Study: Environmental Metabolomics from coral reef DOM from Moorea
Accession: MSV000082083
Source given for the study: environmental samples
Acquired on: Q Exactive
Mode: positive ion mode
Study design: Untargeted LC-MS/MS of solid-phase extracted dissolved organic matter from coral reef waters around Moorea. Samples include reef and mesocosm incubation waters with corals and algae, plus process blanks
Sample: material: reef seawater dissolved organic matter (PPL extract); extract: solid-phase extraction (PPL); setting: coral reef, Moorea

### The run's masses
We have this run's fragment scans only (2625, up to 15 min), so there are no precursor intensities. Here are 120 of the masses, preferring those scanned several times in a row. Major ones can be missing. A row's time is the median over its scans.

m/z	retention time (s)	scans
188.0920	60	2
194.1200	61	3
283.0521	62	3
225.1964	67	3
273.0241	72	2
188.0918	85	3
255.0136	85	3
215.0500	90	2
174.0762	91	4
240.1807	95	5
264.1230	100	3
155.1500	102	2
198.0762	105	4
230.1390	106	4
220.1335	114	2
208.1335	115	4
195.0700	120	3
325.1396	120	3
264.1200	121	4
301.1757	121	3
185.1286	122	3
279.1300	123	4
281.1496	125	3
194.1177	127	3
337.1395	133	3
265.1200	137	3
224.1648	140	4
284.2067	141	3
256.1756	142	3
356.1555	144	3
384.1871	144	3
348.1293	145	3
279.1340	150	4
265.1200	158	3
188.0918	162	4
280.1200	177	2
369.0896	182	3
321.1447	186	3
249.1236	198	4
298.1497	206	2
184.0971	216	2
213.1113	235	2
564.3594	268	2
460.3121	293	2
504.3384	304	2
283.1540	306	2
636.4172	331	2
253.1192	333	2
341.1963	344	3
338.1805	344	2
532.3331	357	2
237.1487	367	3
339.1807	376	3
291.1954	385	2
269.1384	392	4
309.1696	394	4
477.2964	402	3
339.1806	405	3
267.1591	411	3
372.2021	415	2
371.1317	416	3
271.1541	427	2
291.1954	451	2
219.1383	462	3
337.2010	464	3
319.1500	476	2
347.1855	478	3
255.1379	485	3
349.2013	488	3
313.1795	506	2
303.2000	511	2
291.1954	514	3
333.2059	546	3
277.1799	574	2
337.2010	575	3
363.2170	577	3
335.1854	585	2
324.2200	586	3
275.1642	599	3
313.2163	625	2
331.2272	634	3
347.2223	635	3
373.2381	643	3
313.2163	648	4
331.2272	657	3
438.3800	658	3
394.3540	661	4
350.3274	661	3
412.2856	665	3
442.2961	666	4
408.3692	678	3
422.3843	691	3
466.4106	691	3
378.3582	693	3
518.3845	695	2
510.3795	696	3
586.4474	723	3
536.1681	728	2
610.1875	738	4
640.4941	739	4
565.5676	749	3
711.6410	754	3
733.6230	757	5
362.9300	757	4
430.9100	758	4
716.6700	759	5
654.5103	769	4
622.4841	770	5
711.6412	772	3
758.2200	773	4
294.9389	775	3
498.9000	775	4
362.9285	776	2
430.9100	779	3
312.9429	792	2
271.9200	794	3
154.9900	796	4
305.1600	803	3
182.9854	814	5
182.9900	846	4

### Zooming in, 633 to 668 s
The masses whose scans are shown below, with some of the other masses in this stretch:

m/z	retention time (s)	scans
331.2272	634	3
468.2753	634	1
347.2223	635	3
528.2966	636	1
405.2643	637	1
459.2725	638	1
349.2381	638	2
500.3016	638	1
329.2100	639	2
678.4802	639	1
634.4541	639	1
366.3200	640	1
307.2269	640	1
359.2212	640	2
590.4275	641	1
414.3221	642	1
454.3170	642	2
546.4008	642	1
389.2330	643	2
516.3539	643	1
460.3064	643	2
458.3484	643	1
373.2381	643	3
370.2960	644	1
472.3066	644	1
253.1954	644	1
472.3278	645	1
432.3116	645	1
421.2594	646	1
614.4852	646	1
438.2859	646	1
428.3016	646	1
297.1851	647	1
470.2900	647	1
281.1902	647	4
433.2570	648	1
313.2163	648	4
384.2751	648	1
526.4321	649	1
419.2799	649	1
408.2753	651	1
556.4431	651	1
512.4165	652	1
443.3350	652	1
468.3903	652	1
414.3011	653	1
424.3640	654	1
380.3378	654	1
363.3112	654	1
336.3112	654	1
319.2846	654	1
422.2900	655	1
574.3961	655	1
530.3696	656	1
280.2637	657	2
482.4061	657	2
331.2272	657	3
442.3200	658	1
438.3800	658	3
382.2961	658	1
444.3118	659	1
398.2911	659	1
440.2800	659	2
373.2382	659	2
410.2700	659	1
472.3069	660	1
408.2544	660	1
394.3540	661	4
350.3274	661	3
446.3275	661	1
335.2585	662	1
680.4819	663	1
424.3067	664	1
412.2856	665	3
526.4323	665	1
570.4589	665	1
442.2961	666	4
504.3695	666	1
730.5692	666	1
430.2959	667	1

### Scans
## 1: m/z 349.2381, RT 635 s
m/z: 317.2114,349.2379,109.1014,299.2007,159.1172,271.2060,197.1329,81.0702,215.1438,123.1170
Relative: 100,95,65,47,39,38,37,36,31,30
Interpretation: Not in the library, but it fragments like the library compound (CC(=O)OCC(=CC(=O)O)CCC1C(C=O)=CCC2C(C)(C)CCCC12C) offset by -27.9949 = -CO. So [M+H]+ of C21H32O4. The formula is firmer than the structure.
Peak formulas, by exact mass: 81.0702 C6H9+; 109.1014 C8H13+; 123.1170 C9H15+; 159.1172 C12H15+; 215.1438 C15H19O+; 271.2060 C19H27O+ (C2H6O3 lost); 299.2007 C20H27O2+; 317.2114 C20H29O3+ (CH4O lost); 349.2379 C21H33O4+ (precursor)

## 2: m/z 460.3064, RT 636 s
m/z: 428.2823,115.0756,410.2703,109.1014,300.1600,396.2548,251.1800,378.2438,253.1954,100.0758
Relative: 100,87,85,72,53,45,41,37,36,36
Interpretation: Ion formula C27H42NO5+; adduct and structure open.
Peak formulas, by exact mass: 100.0758 C5H10NO+; 109.1014 C8H13+; 115.0756 C6H11O2+; 251.1800 C19H23+; 253.1954 C19H25+; 300.1600 C18H22NO3+; 378.2438 C25H32NO2+; 396.2548 C25H34NO3+; 410.2703 C26H36NO3+

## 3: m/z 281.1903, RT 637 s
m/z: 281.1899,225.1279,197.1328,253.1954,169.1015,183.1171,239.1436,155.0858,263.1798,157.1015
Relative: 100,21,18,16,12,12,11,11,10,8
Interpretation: Ion formula C20H25O+; adduct and structure open.
Peak formulas, by exact mass: 155.0858 C12H11+; 157.1015 C12H13+; 169.1015 C13H13+; 183.1171 C14H15+ (C6H10O lost); 197.1328 C15H17+ (C5H8O lost); 225.1279 C16H17O+ (C4H8 lost); 239.1436 C17H19O+ (C3H6 lost); 253.1954 C19H25+ (CO lost); 263.1798 C20H23+ (H2O lost); 281.1899 C20H25O+ (precursor)

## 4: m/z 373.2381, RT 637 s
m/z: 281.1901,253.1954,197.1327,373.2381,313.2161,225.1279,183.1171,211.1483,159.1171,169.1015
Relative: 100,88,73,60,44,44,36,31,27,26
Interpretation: Ion formula C23H33O4+; adduct and structure open.
Peak formulas, by exact mass: 159.1171 C12H15+; 169.1015 C13H13+; 183.1171 C14H15+; 197.1327 C15H17+; 211.1483 C16H19+; 225.1279 C16H17O+; 253.1954 C19H25+; 281.1901 C20H25O+ (C3H8O3 lost); 313.2161 C21H29O2+ (C2H4O2 lost); 373.2381 C23H33O4+ (precursor)

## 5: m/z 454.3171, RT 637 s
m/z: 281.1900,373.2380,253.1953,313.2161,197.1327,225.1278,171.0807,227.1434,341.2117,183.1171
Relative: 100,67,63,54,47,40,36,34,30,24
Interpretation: Likely formula C25H40O6 ([M+NH4]+, ion C25H44NO6+).
Candidates for C25H40O6 [M+NH4]+, with the chance of each: COC1CC2(OC)OC(OC)C3C(OC(C)=O)CC(C(C)=CCC=C(C)C)C3C2C1C: 12%; other: 88%
Peak formulas, by exact mass: 171.0807 C12H11O+; 183.1171 C14H15+; 197.1327 C15H17+; 225.1278 C16H17O+; 227.1434 C16H19O+; 341.2117 C22H29O3+; 373.2380 C23H33O4+

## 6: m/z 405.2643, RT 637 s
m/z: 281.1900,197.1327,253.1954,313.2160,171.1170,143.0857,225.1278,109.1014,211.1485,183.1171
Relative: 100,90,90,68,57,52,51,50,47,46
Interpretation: Ion formula C24H37O5+; adduct and structure open.
Peak formulas, by exact mass: 109.1014 C8H13+; 143.0857 C11H11+; 171.1170 C13H15+; 183.1171 C14H15+; 197.1327 C15H17+; 211.1485 C16H19+; 253.1954 C19H25+; 313.2160 C21H29O2+ (C3H8O3 lost)

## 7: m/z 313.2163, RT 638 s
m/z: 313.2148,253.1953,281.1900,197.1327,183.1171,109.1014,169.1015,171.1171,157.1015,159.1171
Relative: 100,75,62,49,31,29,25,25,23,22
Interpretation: Ion formula C21H29O2+; adduct and structure open.
Peak formulas, by exact mass: 109.1014 C8H13+; 157.1015 C12H13+; 159.1171 C12H15+; 169.1015 C13H13+; 171.1171 C13H15+; 183.1171 C14H15+; 197.1327 C15H17+; 253.1953 C19H25+ (C2H4O2 lost); 281.1900 C20H25O+ (CH4O lost); 313.2148 C21H29O2+ (precursor)

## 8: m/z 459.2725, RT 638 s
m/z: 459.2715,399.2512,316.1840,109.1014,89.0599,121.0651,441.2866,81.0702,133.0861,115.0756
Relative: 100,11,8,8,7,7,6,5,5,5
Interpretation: Appears at about the same time as scan 5, and the two masses fit one molecule, C25H40O6, as [M+NH4]+ there and [M+Na]+ here. That would make the ion C25H40NaO6+.
Peak formulas, by exact mass: 81.0702 C6H9+; 109.1014 C8H13+; 115.0756 C6H11O2+; 121.0651 C8H9O+; 399.2512 C23H36NaO4+ (C2H4O2 lost); 459.2715 C25H40NaO6+ (precursor)

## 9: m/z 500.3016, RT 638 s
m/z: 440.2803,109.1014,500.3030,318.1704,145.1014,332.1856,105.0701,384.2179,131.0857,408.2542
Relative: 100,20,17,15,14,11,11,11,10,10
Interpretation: Ion formula C29H42NO6+; adduct and structure open.
Peak formulas, by exact mass: 105.0701 C8H9+; 109.1014 C8H13+; 318.1704 C18H24NO4+; 332.1856 C19H26NO4+; 384.2179 C23H30NO4+; 408.2542 C26H34NO3+ (C3H8O3 lost); 440.2803 C27H38NO4+ (C2H4O2 lost); 500.3030 C29H42NO6+ (precursor)

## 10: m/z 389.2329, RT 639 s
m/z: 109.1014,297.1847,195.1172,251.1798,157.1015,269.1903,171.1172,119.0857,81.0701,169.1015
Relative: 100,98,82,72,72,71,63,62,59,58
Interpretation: Ion formula C23H33O5+; adduct and structure open.
Peak formulas, by exact mass: 81.0701 C6H9+; 109.1014 C8H13+; 119.0857 C9H11+; 157.1015 C12H13+; 169.1015 C13H13+; 171.1172 C13H15+; 195.1172 C15H15+; 251.1798 C19H23+; 269.1903 C19H25O+; 297.1847 C20H25O2+ (C3H8O3 lost)

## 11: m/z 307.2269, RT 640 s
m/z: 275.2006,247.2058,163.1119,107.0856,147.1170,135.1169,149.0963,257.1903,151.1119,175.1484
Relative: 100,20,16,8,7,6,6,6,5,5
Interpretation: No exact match. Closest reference: FA 18:2;O3 ([M+H-2H2O]+ 293.2111), shifted by +14.0157 (+CH2). That gives C19H31O3+. Reads as one more CH2 (methylated form or homolog). The scaffold is a hypothesis.
Peak formulas, by exact mass: 107.0856 C8H11+; 135.1169 C10H15+; 147.1170 C11H15+; 149.0963 C10H13O+; 151.1119 C10H15O+; 163.1119 C11H15O+; 175.1484 C13H19+; 247.2058 C17H27O+ (C2H4O2 lost); 257.1903 C18H25O+; 275.2006 C18H27O2+ (CH4O lost)

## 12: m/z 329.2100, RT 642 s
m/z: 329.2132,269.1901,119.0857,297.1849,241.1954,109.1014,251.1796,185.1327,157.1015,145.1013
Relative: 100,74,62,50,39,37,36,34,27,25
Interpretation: Level 3: related to the [M+H-H2O]+ ion of sphaeropsidin C, C=CC1(C)C=C2C(=O)CC3C(C)(C)CCCC3(C(=O)O)C2(O)CC1, with +CH2 (+14.0157 Da). That gives C21H29O3+. Treat the relationship as a lead only.
Peak formulas, by exact mass: 109.1014 C8H13+; 119.0857 C9H11+; 157.1015 C12H13+; 185.1327 C14H17+; 241.1954 C18H25+ (C3H4O3 lost); 251.1796 C19H23+ (C2H6O3 lost); 269.1901 C19H25O+ (C2H4O2 lost); 329.2132 C21H29O3+ (precursor)

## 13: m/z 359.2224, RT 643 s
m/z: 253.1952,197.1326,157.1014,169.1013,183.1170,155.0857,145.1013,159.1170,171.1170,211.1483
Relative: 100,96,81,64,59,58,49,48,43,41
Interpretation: Ion formula C22H31O4+; adduct and structure open.
Peak formulas, by exact mass: 155.0857 C12H11+; 157.1014 C12H13+; 159.1170 C12H15+; 169.1013 C13H13+; 171.1170 C13H15+; 183.1170 C14H15+; 197.1326 C15H17+; 211.1483 C16H19+; 253.1952 C19H25+

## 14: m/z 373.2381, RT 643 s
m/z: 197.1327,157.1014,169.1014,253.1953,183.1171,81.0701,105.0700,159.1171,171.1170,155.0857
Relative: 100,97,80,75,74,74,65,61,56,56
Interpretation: Ion formula C23H33O4+; adduct and structure open.
Peak formulas, by exact mass: 81.0701 C6H9+; 105.0700 C8H9+; 155.0857 C12H11+; 157.1014 C12H13+; 159.1171 C12H15+; 169.1014 C13H13+; 171.1170 C13H15+; 183.1171 C14H15+; 197.1327 C15H17+; 253.1953 C19H25+

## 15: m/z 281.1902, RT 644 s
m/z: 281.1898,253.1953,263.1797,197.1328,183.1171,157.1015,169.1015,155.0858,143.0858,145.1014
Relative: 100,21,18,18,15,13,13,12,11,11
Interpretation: Ion formula C20H25O+; adduct and structure open.
Peak formulas, by exact mass: 143.0858 C11H11+; 155.0858 C12H11+; 157.1015 C12H13+; 169.1015 C13H13+; 183.1171 C14H15+ (C6H10O lost); 197.1328 C15H17+ (C5H8O lost); 253.1953 C19H25+ (CO lost); 263.1797 C20H23+ (H2O lost); 281.1898 C20H25O+ (precursor)

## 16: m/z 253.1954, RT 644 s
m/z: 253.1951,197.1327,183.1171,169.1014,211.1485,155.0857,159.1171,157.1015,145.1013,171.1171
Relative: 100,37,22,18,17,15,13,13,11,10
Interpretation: Ion formula C19H25+; adduct and structure open.
Peak formulas, by exact mass: 155.0857 C12H11+ (C7H14 lost); 157.1015 C12H13+ (C7H12 lost); 159.1171 C12H15+ (C7H10 lost); 169.1014 C13H13+ (C6H12 lost); 171.1171 C13H15+ (C6H10 lost); 183.1171 C14H15+ (C5H10 lost); 197.1327 C15H17+ (C4H8 lost); 211.1485 C16H19+ (C3H6 lost); 253.1951 C19H25+ (precursor)

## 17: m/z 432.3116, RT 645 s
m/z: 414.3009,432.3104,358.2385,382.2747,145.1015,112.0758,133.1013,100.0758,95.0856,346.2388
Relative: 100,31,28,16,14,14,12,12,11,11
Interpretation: Ion formula C26H42NO4+; adduct and structure open.
Peak formulas, by exact mass: 95.0856 C7H11+; 100.0758 C5H10NO+; 112.0758 C6H10NO+; 133.1013 C10H13+; 346.2388 C21H32NO3+ (C5H10O lost); 358.2385 C22H32NO3+ (C4H10O lost); 382.2747 C25H36NO2+; 414.3009 C26H40NO3+ (H2O lost); 432.3104 C26H42NO4+ (precursor)

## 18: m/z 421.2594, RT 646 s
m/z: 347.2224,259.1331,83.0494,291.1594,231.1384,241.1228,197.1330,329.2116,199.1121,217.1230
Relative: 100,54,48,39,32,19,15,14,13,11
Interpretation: Ion formula C24H37O6+; adduct and structure open.
Peak formulas, by exact mass: 83.0494 C5H7O+; 197.1330 C15H17+; 199.1121 C14H15O+; 217.1230 C14H17O2+; 231.1384 C15H19O2+; 259.1331 C16H19O3+; 291.1594 C17H23O4+; 329.2116 C21H29O3+ (C3H8O3 lost); 347.2224 C21H31O4+ (C3H6O2 lost)

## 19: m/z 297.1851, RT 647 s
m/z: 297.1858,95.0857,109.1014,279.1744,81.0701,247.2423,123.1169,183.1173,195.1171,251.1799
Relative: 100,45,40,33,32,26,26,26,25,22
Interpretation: Ion formula C20H25O2+; adduct and structure open.
Peak formulas, by exact mass: 81.0701 C6H9+; 95.0857 C7H11+; 109.1014 C8H13+; 123.1169 C9H15+; 183.1173 C14H15+; 195.1171 C15H15+; 251.1799 C19H23+ (CH2O2 lost); 279.1744 C20H23O+ (H2O lost); 297.1858 C20H25O2+ (precursor)

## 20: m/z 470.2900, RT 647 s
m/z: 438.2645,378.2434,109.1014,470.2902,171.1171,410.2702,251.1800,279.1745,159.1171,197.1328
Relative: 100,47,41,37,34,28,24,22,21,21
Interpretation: Ion formula C28H40NO5+; adduct and structure open.
Peak formulas, by exact mass: 109.1014 C8H13+; 159.1171 C12H15+; 171.1171 C13H15+; 197.1328 C15H17+; 251.1800 C19H23+; 279.1745 C20H23O+; 378.2434 C25H32NO2+ (C3H8O3 lost); 410.2702 C26H36NO3+ (C2H4O2 lost); 438.2645 C27H36NO4+ (CH4O lost); 470.2902 C28H40NO5+ (precursor)

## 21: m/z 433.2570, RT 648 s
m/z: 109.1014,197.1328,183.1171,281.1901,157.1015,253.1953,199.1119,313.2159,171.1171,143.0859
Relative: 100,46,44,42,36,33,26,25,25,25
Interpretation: Ion formula C25H37O6+; adduct and structure open.
Peak formulas, by exact mass: 109.1014 C8H13+; 143.0859 C11H11+; 157.1015 C12H13+; 171.1171 C13H15+; 183.1171 C14H15+; 197.1328 C15H17+; 199.1119 C14H15O+; 253.1953 C19H25+; 281.1901 C20H25O+; 313.2159 C21H29O2+

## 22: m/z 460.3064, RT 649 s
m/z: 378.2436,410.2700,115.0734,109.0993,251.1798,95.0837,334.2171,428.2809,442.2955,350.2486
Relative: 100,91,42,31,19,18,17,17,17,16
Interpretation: Ion formula C27H42NO5+; adduct and structure open.
Peak formulas, by exact mass: 251.1798 C19H23+; 350.2486 C24H32NO+; 378.2436 C25H32NO2+; 410.2700 C26H36NO3+; 428.2809 C26H38NO4+ (CH4O lost); 442.2955 C27H40NO4+ (H2O lost)

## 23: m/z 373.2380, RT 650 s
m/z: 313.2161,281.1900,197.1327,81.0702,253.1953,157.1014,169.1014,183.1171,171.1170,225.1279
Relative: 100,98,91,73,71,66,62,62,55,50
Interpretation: Ion formula C23H33O4+; adduct and structure open.
Peak formulas, by exact mass: 81.0702 C6H9+; 157.1014 C12H13+; 169.1014 C13H13+; 171.1170 C13H15+; 183.1171 C14H15+; 197.1327 C15H17+; 225.1279 C16H17O+; 253.1953 C19H25+; 281.1900 C20H25O+ (C3H8O3 lost); 313.2161 C21H29O2+ (C2H4O2 lost)

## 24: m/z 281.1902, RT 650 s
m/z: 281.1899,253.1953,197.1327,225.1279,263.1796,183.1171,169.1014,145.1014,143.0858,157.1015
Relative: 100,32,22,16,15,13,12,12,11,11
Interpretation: Ion formula C20H25O+; adduct and structure open.
Peak formulas, by exact mass: 143.0858 C11H11+; 157.1015 C12H13+; 169.1014 C13H13+; 183.1171 C14H15+ (C6H10O lost); 197.1327 C15H17+ (C5H8O lost); 225.1279 C16H17O+ (C4H8 lost); 253.1953 C19H25+ (CO lost); 263.1796 C20H23+ (H2O lost); 281.1899 C20H25O+ (precursor)

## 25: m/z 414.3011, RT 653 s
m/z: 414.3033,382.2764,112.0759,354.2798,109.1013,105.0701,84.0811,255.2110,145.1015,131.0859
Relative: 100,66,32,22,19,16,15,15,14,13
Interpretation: Mass differences fit C2H4O2 to 354.2798. Fragments with one fitting formula: 112.0759 C6H10NO+, 109.1013 C8H13+, 105.0701 C8H9+, 84.0811 C5H10N+. Commonly read as 84.0811 (lysine or pipecolate immonium), though other structures fit.

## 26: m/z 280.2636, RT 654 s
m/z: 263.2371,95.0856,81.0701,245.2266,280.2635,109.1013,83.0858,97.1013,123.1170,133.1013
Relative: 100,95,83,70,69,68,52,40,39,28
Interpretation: Ion formula C18H34NO+; adduct and structure open.
Peak formulas, by exact mass: 81.0701 C6H9+; 83.0858 C6H11+; 95.0856 C7H11+; 97.1013 C7H13+; 109.1013 C8H13+; 123.1170 C9H15+; 133.1013 C10H13+; 245.2266 C18H29+ (H2O + NH3 lost); 263.2371 C18H31O+ (NH3 lost); 280.2635 C18H34NO+ (precursor)

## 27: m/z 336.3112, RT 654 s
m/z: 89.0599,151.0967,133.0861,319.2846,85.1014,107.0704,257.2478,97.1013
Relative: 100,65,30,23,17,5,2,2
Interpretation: [M+NH4]+ of C18H38O4; probably Triethylene Glycol Monododecyl Ether, CCCCCCCCCCCCOCCOCCOCCO or a near isomer. Likely class: Organooxygen compounds.
Peak formulas, by exact mass: 85.1014 C6H13+; 107.0704 C4H11O3+; 151.0967 C6H15O4+; 319.2846 C18H39O4+ (NH3 lost)

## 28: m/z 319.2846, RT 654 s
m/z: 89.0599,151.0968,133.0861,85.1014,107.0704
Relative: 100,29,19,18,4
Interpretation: Elutes with scan 27, and together they fit one molecule, C18H38O4, as [M+NH4]+ there and [M+H]+ here. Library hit: Triethylene Glycol Monododecyl Ether; C18H38O4; [M+H]+; CCCCCCCCCCCCOCCOCCOCCO. Chain isomers are possible.
Peak formulas, by exact mass: 85.1014 C6H13+; 107.0704 C4H11O3+; 151.0968 C6H15O4+

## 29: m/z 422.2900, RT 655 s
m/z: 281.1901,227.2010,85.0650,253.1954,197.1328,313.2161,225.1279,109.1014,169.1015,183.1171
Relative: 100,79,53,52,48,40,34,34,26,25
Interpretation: Likely formula C24H36O5 ([M+NH4]+, ion C24H40NO5+).
Peak formulas, by exact mass: 85.0650 C5H9O+; 109.1014 C8H13+; 169.1015 C13H13+; 183.1171 C14H15+; 197.1328 C15H17+; 225.1279 C16H17O+; 227.2010 C14H27O2+; 313.2161 C21H29O2+

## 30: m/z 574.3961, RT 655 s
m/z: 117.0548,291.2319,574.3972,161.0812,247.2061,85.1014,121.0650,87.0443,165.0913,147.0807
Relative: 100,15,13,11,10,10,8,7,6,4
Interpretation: [M+NH4]+ of C30H52O9; a weak lead is CCCCCCCCCc1ccc(OCCOCCOCCOCCOCCOCCOCC(=O)OC)cc1 or something close to it. Likely class: Phenol ethers.
Candidates for C30H52O9 [M+NH4]+, with the chance of each: CCCCCCCCCc1ccc(OCCOCCOCCOCCOCCOCCOCC(=O)OC)cc1: 41%; CCCCCCCCCc1ccc(OCCOCCOCCOCCOCCOCCOCCC(=O)O)cc1: 19%; other: 40%
Peak formulas, by exact mass: 85.1014 C6H13+; 87.0443 C4H7O2+; 117.0548 C5H9O3+; 121.0650 C8H9O+; 147.0807 C10H11O+; 161.0812 C7H13O4+; 165.0913 C10H13O2+; 247.2061 C17H27O+; 291.2319 C19H31O2+; 574.3972 C30H56NO9+ (precursor)

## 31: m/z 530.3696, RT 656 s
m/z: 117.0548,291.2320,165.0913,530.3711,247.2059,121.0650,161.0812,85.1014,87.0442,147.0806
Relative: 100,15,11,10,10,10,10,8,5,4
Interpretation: [M+NH4]+ of C28H48O8; a weak lead is CCCCCCCCCc1ccc(OCCOCCOCCOCCOCCOCC(=O)OC)cc1 or something close to it.
Candidates for C28H48O8 [M+NH4]+, with the chance of each: CCCCCCCCCc1ccc(OCCOCCOCCOCCOCCOCC(=O)OC)cc1: 27%; CCCCCCC(C)(C)c1ccc(OCCOCCOCCOCCOCCOCC(=O)OC)cc1 (in silico): 9%; other: 64%
Peak formulas, by exact mass: 85.1014 C6H13+; 87.0442 C4H7O2+; 117.0548 C5H9O3+; 121.0650 C8H9O+; 147.0806 C10H11O+; 161.0812 C7H13O4+; 165.0913 C10H13O2+; 247.2059 C17H27O+; 291.2320 C19H31O2+; 530.3711 C28H52NO8+ (precursor)

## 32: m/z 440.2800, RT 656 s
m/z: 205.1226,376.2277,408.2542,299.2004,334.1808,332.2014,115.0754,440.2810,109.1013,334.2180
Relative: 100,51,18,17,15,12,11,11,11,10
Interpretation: Ion formula probably C27H38NO4+.
Peak formulas, by exact mass: 109.1013 C8H13+; 115.0754 C6H11O2+; 205.1226 C13H17O2+; 299.2004 C20H27O2+; 334.2180 C23H28NO+; 376.2277 C25H30NO2+; 408.2542 C26H34NO3+ (CH4O lost); 440.2810 C27H38NO4+ (precursor)

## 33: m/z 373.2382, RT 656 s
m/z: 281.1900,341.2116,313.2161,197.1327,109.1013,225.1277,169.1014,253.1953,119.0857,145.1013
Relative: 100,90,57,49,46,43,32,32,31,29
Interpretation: Ion formula C23H33O4+; adduct and structure open.
Peak formulas, by exact mass: 109.1013 C8H13+; 119.0857 C9H11+; 169.1014 C13H13+; 197.1327 C15H17+; 225.1277 C16H17O+; 253.1953 C19H25+; 281.1900 C20H25O+ (C3H8O3 lost); 313.2161 C21H29O2+ (C2H4O2 lost); 341.2116 C22H29O3+ (CH4O lost)

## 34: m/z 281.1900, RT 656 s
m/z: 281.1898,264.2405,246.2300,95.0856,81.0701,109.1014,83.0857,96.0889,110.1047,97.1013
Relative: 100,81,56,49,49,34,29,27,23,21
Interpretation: Ion formula C20H25O+; adduct and structure open. This scan alone may not settle the call.
Peak formulas, by exact mass: 81.0701 C6H9+; 83.0857 C6H11+; 95.0856 C7H11+; 97.1013 C7H13+; 109.1014 C8H13+; 281.1898 C20H25O+ (precursor)

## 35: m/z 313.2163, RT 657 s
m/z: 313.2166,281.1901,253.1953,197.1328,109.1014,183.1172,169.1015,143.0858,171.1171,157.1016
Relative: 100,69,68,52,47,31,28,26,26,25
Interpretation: Ion formula C21H29O2+; adduct and structure open.
Peak formulas, by exact mass: 109.1014 C8H13+; 143.0858 C11H11+; 157.1016 C12H13+; 169.1015 C13H13+; 171.1171 C13H15+; 183.1172 C14H15+; 197.1328 C15H17+; 253.1953 C19H25+ (C2H4O2 lost); 281.1901 C20H25O+ (CH4O lost); 313.2166 C21H29O2+ (precursor)

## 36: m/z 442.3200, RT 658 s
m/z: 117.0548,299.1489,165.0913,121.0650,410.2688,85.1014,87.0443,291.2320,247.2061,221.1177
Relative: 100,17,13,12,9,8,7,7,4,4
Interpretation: Fragments with one fitting formula: 165.0913 C10H13O2+, 121.0650 C8H9O+, 117.0548 C5H9O3+, 87.0443 C4H7O2+, 85.1014 C6H13+.

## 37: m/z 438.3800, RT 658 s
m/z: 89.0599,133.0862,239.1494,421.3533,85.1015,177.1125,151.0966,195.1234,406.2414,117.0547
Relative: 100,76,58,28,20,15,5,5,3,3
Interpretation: Likely formula C23H48O6 ([M+NH4]+, ion C23H52NO6+). Likely class: Organooxygen compounds.
Peak formulas, by exact mass: 85.1015 C6H13+; 151.0966 C6H15O4+; 195.1234 C8H19O5+; 239.1494 C10H23O6+; 421.3533 C23H49O6+ (NH3 lost)

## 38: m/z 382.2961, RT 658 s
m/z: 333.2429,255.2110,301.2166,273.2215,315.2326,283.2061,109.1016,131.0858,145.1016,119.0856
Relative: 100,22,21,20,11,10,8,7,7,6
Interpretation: Ion formula probably C22H40NO4+.
Peak formulas, by exact mass: 109.1016 C8H13+; 119.0856 C9H11+; 255.2110 C19H27+; 273.2215 C19H29O+; 283.2061 C20H27O+; 301.2166 C20H29O2+; 315.2326 C21H31O2+; 333.2429 C21H33O3+

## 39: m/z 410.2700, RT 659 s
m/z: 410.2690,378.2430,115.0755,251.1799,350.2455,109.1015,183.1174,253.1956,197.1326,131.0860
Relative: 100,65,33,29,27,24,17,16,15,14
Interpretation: Ion formula probably C26H36NO3+.
Peak formulas, by exact mass: 109.1015 C8H13+; 115.0755 C6H11O2+; 183.1174 C14H15+; 197.1326 C15H17+; 251.1799 C19H23+; 253.1956 C19H25+; 378.2430 C25H32NO2+ (CH4O lost); 410.2690 C26H36NO3+ (precursor)

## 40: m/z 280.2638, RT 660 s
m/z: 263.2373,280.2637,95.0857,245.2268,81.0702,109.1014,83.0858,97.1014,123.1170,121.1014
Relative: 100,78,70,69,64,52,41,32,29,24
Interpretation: Tentatively the lipid FA 18:2 amide (C18H33NO, [M+H]+).
Peak formulas, by exact mass: 81.0702 C6H9+; 83.0858 C6H11+; 95.0857 C7H11+; 97.1014 C7H13+; 109.1014 C8H13+; 121.1014 C9H13+; 123.1170 C9H15+; 245.2268 C18H29+ (H2O + NH3 lost); 263.2373 C18H31O+ (NH3 lost); 280.2637 C18H34NO+ (precursor)

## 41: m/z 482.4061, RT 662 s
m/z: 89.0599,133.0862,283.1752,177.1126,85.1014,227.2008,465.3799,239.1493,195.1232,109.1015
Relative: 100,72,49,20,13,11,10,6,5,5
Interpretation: Likely formula C25H52O7 ([M+NH4]+, ion C25H56NO7+). Likely class: Organooxygen compounds.
Candidates for C25H52O7 [M+NH4]+, with the chance of each: CCCCCCCCCCCCCOCCOCCOCCOCCOCCOCCO: 27%; CCCCCCCCCCCC(C)OCCOCCOCCOCCOCCOCCO (in silico): 8%; other: 65%
Peak formulas, by exact mass: 85.1014 C6H13+; 109.1015 C8H13+; 195.1232 C8H19O5+; 227.2008 C14H27O2+; 239.1493 C10H23O6+; 283.1752 C12H27O7+; 465.3799 C25H53O7+ (NH3 lost)

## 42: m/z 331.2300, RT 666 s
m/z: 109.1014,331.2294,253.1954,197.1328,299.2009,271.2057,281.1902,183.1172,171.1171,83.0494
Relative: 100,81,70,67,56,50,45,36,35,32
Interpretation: Reads as calcium adduct ion (CaC18H33N3+).

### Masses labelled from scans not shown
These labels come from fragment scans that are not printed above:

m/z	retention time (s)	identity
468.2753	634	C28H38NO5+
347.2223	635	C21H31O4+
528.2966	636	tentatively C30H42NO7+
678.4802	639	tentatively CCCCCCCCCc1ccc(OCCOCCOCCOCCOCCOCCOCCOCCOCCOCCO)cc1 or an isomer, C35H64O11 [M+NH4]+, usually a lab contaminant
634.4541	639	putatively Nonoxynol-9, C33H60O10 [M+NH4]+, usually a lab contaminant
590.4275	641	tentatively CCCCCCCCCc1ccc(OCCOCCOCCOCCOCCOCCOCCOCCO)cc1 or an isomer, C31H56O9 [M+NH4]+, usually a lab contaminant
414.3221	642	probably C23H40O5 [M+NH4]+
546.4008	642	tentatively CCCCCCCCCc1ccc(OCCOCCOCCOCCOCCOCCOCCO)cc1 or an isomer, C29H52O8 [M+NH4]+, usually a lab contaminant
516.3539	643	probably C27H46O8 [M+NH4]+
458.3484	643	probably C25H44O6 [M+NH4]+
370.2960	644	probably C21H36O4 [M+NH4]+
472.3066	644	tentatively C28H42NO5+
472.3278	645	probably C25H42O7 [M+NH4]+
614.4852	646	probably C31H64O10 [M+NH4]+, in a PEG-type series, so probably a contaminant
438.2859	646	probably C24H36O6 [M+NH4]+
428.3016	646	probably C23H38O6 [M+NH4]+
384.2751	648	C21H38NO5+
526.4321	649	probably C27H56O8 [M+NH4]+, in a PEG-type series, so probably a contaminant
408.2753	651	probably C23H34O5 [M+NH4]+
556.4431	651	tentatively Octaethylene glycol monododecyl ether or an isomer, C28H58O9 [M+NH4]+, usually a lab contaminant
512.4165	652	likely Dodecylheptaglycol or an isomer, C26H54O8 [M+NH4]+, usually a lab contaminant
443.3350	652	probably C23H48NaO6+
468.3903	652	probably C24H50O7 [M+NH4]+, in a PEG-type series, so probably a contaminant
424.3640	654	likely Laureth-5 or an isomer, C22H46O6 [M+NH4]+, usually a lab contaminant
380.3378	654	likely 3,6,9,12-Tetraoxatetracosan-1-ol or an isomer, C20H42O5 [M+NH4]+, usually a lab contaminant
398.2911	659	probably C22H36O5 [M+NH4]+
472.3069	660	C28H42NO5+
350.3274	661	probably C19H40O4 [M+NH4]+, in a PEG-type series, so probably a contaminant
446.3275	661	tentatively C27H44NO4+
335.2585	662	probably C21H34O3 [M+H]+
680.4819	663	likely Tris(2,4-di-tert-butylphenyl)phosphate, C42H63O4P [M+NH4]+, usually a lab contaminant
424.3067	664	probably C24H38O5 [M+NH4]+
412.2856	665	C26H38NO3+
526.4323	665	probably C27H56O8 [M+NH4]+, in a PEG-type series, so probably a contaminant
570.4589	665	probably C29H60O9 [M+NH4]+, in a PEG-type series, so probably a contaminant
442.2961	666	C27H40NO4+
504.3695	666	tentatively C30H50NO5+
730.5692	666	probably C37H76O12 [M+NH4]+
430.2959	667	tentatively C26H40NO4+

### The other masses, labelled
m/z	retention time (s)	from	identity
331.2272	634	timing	probably [M+H-H2O]+ of the molecule that gives 349.2381 (C21H32O4)
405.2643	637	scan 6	C24H37O5+
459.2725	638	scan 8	tentatively C25H40NaO6+
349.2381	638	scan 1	probably C21H32O4 [M+H]+
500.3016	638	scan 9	C29H42NO6+
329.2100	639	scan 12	C21H29O3+
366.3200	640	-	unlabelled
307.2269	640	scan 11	C19H31O3+
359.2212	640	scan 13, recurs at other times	C22H31O4+ (perhaps background, or a peak's tail)
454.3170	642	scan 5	probably C25H40O6 [M+NH4]+
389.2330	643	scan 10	C23H33O5+
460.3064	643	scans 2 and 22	C27H42NO5+
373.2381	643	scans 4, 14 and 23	C23H33O4+
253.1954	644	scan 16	C19H25+
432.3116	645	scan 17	C26H42NO4+
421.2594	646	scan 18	C24H37O6+
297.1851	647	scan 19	C20H25O2+
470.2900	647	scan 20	C28H40NO5+
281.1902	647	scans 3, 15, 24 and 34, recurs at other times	C20H25O+ (perhaps background, or a peak's tail)
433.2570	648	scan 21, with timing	C25H37O6+, though it may just be [M+Na]+ of the molecule that gives 428.3016 (C23H38O6)
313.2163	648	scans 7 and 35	C21H29O2+
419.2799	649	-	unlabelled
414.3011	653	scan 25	unlabelled
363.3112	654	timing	probably [M+H]+ of the molecule that gives 380.3378 (likely 3,6,9,12-Tetraoxatetracosan-1-ol or an isomer), usually a lab contaminant
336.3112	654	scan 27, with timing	probably [M+NH4]+ of the molecule that gives 319.2846 (putatively Triethylene Glycol Monododecyl Ether or an isomer), usually a lab contaminant
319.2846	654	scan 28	putatively Triethylene Glycol Monododecyl Ether or an isomer, C18H38O4 [M+H]+, usually a lab contaminant
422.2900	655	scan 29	probably C24H36O5 [M+NH4]+
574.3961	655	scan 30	tentatively CCCCCCCCCc1ccc(OCCOCCOCCOCCOCCOCCOCC(=O)OC)cc1 or an isomer, C30H52O9 [M+NH4]+, usually a lab contaminant
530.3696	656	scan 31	tentatively CCCCCCCCCc1ccc(OCCOCCOCCOCCOCCOCC(=O)OC)cc1 or an isomer, C28H48O8 [M+NH4]+, usually a lab contaminant
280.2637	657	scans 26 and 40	tentatively FA 18:2 amide, C18H33NO [M+H]+
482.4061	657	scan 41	probably C25H52O7 [M+NH4]+, in a PEG-type series, so probably a contaminant
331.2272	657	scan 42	probably a calcium adduct ion
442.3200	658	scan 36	unlabelled
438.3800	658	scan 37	probably C23H48O6 [M+NH4]+, in a PEG-type series, so probably a contaminant
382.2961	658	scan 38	tentatively C22H40NO4+
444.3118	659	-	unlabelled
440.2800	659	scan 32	tentatively C27H38NO4+
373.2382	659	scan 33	C23H33O4+
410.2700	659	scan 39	tentatively C26H36NO3+
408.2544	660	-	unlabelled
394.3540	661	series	probably a PEG-type polymer or detergent, one of a series with steps of C2H4O

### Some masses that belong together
- At 638 s, 2 masses probably come from one molecule, C21H32O4: 349.2381 [M+H]+ and 331.2272 [M+H-H2O]+.
- At 654 s, 2 masses probably come from one molecule, likely 3,6,9,12-Tetraoxatetracosan-1-ol or an isomer (C20H42O5), usually a lab contaminant: 380.3378 [M+NH4]+ and 363.3112 [M+H]+.
- At 654 s, 2 masses probably come from one molecule, putatively Triethylene Glycol Monododecyl Ether or an isomer (C18H38O4), usually a lab contaminant: 319.2846 [M+H]+ and 336.3112 [M+NH4]+.